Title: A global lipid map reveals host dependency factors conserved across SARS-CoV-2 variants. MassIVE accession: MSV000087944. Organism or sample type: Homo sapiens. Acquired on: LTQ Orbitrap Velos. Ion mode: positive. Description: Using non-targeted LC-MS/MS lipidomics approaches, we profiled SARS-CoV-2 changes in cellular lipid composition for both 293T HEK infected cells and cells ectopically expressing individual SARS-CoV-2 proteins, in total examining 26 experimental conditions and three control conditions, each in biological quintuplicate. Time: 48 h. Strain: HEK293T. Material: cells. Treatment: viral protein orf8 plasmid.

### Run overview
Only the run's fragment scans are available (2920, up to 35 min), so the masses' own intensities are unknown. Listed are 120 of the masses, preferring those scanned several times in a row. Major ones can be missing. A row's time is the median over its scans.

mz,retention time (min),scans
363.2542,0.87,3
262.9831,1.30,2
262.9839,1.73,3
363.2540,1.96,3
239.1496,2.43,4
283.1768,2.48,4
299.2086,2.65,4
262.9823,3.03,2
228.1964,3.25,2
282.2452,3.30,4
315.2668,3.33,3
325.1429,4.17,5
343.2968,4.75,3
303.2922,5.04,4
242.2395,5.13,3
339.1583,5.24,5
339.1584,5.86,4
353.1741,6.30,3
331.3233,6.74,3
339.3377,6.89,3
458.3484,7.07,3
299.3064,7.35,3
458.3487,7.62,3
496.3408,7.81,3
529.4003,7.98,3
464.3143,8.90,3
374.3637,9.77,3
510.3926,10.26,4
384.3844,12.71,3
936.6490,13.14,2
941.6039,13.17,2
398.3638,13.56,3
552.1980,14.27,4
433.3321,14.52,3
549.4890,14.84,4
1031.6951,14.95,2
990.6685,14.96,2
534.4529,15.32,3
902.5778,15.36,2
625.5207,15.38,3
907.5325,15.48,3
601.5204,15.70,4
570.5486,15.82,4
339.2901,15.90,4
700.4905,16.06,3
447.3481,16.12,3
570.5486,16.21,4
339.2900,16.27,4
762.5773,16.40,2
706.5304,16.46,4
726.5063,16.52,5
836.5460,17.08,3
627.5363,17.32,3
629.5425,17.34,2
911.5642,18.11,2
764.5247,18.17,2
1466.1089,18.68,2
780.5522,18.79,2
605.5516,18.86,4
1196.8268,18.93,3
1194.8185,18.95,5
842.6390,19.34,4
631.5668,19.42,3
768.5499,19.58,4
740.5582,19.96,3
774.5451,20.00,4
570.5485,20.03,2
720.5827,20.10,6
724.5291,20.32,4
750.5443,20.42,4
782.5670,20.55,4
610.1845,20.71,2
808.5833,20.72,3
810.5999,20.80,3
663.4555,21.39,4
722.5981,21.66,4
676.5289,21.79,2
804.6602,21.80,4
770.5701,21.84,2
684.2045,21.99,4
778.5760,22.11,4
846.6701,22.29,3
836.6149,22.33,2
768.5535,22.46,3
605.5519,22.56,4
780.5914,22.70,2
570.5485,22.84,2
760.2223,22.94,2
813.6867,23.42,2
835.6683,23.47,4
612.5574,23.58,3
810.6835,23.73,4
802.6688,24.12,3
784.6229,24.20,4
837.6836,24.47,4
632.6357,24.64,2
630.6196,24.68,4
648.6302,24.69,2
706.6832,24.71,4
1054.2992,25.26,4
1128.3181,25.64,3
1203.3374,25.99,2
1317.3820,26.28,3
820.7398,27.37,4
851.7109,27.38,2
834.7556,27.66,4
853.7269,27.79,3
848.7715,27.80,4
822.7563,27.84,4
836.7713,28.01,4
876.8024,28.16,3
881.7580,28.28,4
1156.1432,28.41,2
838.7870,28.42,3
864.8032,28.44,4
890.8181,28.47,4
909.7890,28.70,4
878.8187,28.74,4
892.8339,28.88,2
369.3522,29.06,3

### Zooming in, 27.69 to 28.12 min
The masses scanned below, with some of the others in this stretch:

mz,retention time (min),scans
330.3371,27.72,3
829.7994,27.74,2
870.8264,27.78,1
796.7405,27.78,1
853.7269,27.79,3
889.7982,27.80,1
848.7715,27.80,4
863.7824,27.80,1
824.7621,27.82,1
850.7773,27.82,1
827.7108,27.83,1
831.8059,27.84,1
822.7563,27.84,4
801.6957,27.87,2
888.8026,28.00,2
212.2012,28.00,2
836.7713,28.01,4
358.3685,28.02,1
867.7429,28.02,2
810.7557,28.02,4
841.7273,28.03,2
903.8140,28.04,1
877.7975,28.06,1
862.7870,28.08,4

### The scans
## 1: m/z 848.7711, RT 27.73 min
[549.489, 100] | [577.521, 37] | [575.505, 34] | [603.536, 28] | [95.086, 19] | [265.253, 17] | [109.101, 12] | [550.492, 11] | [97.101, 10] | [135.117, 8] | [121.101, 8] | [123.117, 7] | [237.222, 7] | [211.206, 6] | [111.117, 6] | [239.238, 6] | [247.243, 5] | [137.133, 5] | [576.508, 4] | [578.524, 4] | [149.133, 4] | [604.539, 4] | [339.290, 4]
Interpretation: Lipid: TG 50:2 (C53H98O6, [M+NH4]+).
Annotated peaks: 603.536: C39H71O4+; 577.521: C37H69O4+; 575.505: C37H67O4+; 549.489: C35H65O4+; 265.253: C18H33O+; 247.243: C18H31+; 239.238: C16H31O+; 237.222: C16H29O+; 211.206: C14H27O+; 149.133: C11H17+; 137.133: C10H17+; 135.117: C10H15+; 123.117: C9H15+; 121.101: C9H13+; 111.117: C8H15+; 109.101: C8H13+; 97.101: C7H13+; 95.086: C7H11+

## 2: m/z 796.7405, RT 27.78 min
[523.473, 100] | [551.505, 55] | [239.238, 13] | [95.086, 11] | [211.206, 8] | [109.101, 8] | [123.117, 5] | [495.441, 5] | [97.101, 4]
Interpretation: Level 3: TG 46:0 | C49H94O6 | [M+NH4]+.
Annotated peaks: 551.505: C35H67O4+; 523.473: C33H63O4+; 495.441: C31H59O4+; 239.238: C16H31O+; 211.206: C14H27O+; 123.117: C9H15+; 109.101: C8H13+; 95.086: C7H11+

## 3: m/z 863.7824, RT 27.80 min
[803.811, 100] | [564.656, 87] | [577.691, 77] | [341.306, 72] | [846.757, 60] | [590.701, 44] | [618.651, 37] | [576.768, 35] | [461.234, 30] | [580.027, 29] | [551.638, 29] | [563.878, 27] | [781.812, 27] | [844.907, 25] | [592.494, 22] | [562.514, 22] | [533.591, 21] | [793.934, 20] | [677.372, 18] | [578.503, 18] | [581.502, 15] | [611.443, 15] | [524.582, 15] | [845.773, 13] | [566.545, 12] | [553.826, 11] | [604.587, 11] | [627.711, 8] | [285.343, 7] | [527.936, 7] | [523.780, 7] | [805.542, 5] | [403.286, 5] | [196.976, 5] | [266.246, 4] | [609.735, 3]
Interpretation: Ion formula probably C53H103N2O6+. Another ion of the same compound would help confirm this.

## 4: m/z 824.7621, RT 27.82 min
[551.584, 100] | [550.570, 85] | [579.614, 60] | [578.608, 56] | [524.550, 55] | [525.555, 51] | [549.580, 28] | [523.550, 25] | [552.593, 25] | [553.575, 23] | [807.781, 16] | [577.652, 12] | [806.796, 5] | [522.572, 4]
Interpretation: Ion formula probably C51H100NO6+. What was isolated is the M+2 isotope of that ion.

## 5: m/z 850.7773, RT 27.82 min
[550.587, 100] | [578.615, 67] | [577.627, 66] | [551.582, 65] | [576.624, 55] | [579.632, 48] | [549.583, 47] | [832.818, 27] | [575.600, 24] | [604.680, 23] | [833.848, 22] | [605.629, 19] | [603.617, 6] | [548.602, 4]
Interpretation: Ion formula probably C53H102NO6+. What was isolated is the M+2 isotope of that ion.

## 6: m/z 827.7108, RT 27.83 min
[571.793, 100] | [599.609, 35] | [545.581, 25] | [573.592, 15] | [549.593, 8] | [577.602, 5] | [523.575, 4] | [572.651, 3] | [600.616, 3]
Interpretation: Composition C51H96NaO6+; not identified further. This scan alone may not settle the call.

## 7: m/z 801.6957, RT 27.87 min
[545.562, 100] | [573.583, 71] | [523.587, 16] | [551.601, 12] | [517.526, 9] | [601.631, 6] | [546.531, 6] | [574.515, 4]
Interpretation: Comes out with scan 2, and the two masses fit one molecule, C49H94O6, as [M+NH4]+ there and [M+Na]+ here. That would make the ion C49H94NaO6+.

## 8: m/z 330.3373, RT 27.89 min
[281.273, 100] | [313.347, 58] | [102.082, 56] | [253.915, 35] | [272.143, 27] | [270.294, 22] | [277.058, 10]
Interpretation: Composition C20H44NO2+; not identified further. Some main peaks are unassigned, so the spectrum may be mixed.

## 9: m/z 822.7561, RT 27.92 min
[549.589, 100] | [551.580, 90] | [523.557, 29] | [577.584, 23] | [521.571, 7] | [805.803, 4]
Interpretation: Ion formula probably C51H100NO6+. This scan alone may not settle the call.

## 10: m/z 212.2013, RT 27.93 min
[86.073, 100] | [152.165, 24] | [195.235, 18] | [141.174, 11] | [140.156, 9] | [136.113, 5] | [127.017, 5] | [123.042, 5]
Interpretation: Ion formula probably C13H26NO+.

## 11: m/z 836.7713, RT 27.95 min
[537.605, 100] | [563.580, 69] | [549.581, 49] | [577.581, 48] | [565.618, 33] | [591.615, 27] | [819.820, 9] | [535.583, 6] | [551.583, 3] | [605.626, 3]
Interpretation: Ion formula probably C52H102NO6+.

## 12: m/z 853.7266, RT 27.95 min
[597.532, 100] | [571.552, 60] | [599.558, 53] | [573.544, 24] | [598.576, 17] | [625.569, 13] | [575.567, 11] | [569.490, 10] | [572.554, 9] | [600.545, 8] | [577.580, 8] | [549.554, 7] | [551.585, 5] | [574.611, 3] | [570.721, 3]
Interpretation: This mass peaks at the same time as that of scan 1, and the two masses fit one molecule, C53H98O6, as [M+NH4]+ there and [M+Na]+ here. The ion is then C53H98NaO6+.

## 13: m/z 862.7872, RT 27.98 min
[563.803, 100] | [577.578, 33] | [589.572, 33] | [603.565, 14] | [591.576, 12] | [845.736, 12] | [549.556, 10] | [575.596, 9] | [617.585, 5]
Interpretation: Composition C54H104NO6+; not identified further. This scan alone may not settle the call. Some main peaks are unassigned, so the spectrum may be mixed.

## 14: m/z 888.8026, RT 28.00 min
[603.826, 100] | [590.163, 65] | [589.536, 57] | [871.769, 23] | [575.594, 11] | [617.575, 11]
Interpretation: Ion formula probably C56H106NO6+. Some main peaks are unassigned, so the spectrum may be mixed.

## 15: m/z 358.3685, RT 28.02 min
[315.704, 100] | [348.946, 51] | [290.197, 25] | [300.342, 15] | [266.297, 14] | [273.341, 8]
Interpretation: Ion formula probably C22H48NO2+. Some main peaks are unassigned, so the spectrum may be mixed.

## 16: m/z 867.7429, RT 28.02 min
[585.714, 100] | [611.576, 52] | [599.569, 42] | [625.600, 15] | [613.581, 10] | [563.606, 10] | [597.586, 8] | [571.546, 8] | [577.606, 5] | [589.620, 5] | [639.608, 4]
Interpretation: Composition C54H100NaO6+; not identified further. This scan alone may not settle the call.

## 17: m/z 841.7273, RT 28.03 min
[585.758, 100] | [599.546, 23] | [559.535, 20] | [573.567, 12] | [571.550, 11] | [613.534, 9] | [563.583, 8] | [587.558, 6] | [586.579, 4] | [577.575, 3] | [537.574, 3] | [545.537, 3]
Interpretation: Composition C52H98NaO6+; not identified further. This scan alone may not settle the call. Some main peaks are unassigned, so the spectrum may be mixed.

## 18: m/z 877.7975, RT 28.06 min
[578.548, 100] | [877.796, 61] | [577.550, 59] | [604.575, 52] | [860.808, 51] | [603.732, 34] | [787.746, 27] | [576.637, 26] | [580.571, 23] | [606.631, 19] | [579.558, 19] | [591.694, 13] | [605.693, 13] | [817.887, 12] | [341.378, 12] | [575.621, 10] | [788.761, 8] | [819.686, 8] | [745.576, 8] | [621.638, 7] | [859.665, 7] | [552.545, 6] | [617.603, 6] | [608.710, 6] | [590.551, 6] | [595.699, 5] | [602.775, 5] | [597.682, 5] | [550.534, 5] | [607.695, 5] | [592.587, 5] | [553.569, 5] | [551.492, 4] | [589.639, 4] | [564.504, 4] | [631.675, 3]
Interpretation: Ion formula probably C54H105N2O6+. This scan alone may not settle the call.

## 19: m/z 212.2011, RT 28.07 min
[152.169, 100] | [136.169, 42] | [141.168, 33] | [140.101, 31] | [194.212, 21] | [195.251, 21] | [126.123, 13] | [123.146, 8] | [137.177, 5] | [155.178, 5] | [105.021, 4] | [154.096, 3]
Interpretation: Ion formula probably C13H26NO+. This scan alone may not settle the call. Some main peaks are unassigned, so the spectrum may be mixed.

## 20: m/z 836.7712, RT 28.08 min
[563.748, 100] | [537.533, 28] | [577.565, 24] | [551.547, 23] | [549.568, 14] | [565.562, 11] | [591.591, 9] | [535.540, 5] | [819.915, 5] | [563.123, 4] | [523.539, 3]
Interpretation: Ion formula probably C52H102NO6+. This scan alone may not settle the call.

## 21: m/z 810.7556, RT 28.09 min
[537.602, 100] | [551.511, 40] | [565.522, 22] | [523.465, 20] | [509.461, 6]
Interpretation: Composition C50H100NO6+; not identified further.

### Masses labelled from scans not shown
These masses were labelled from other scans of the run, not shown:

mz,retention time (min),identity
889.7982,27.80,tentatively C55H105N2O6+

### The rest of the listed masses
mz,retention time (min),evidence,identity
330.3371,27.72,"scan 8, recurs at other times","probably C20H44NO2+ (the spectrum may be mixed) (perhaps background, or a peak's tail)"
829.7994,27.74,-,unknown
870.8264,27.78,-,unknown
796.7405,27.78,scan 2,"TG 46:0, C49H94O6 [M+NH4]+"
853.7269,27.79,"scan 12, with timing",probably [M+Na]+ of the molecule that gives 848.7715 (TG 50:2)
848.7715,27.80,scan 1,"TG 50:2, C53H98O6 [M+NH4]+"
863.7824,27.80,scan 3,tentatively C53H103N2O6+
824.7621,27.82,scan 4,perhaps an isotope peak of C51H100NO6+
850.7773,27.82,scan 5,perhaps an isotope peak of C53H102NO6+
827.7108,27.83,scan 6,probably C51H96NaO6+
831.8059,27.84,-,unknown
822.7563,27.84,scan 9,tentatively C51H100NO6+
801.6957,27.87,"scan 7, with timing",probably [M+Na]+ of the molecule that gives 796.7405 (TG 46:0)
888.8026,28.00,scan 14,tentatively C56H106NO6+ (the spectrum may be mixed)
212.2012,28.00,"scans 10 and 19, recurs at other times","tentatively C13H26NO+ (perhaps background, or a peak's tail)"
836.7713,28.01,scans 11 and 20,tentatively C52H102NO6+
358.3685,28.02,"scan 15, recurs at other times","tentatively C22H48NO2+ (the spectrum may be mixed) (perhaps background, or a peak's tail)"
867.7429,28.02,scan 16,probably C54H100NaO6+
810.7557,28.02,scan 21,probably C50H100NO6+
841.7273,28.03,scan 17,probably C52H98NaO6+ (the spectrum may be mixed)
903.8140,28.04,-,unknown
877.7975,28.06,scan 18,tentatively C54H105N2O6+
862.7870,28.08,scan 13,probably C54H104NO6+ (the spectrum may be mixed)

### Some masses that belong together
- At 27.78 min, 2 masses probably come from one molecule, TG 46:0 (C49H94O6): 796.7405 [M+NH4]+ and 801.6957 [M+Na]+.
- At 27.80 min, 2 masses probably come from one molecule, TG 50:2 (C53H98O6): 848.7715 [M+NH4]+ and 853.7269 [M+Na]+.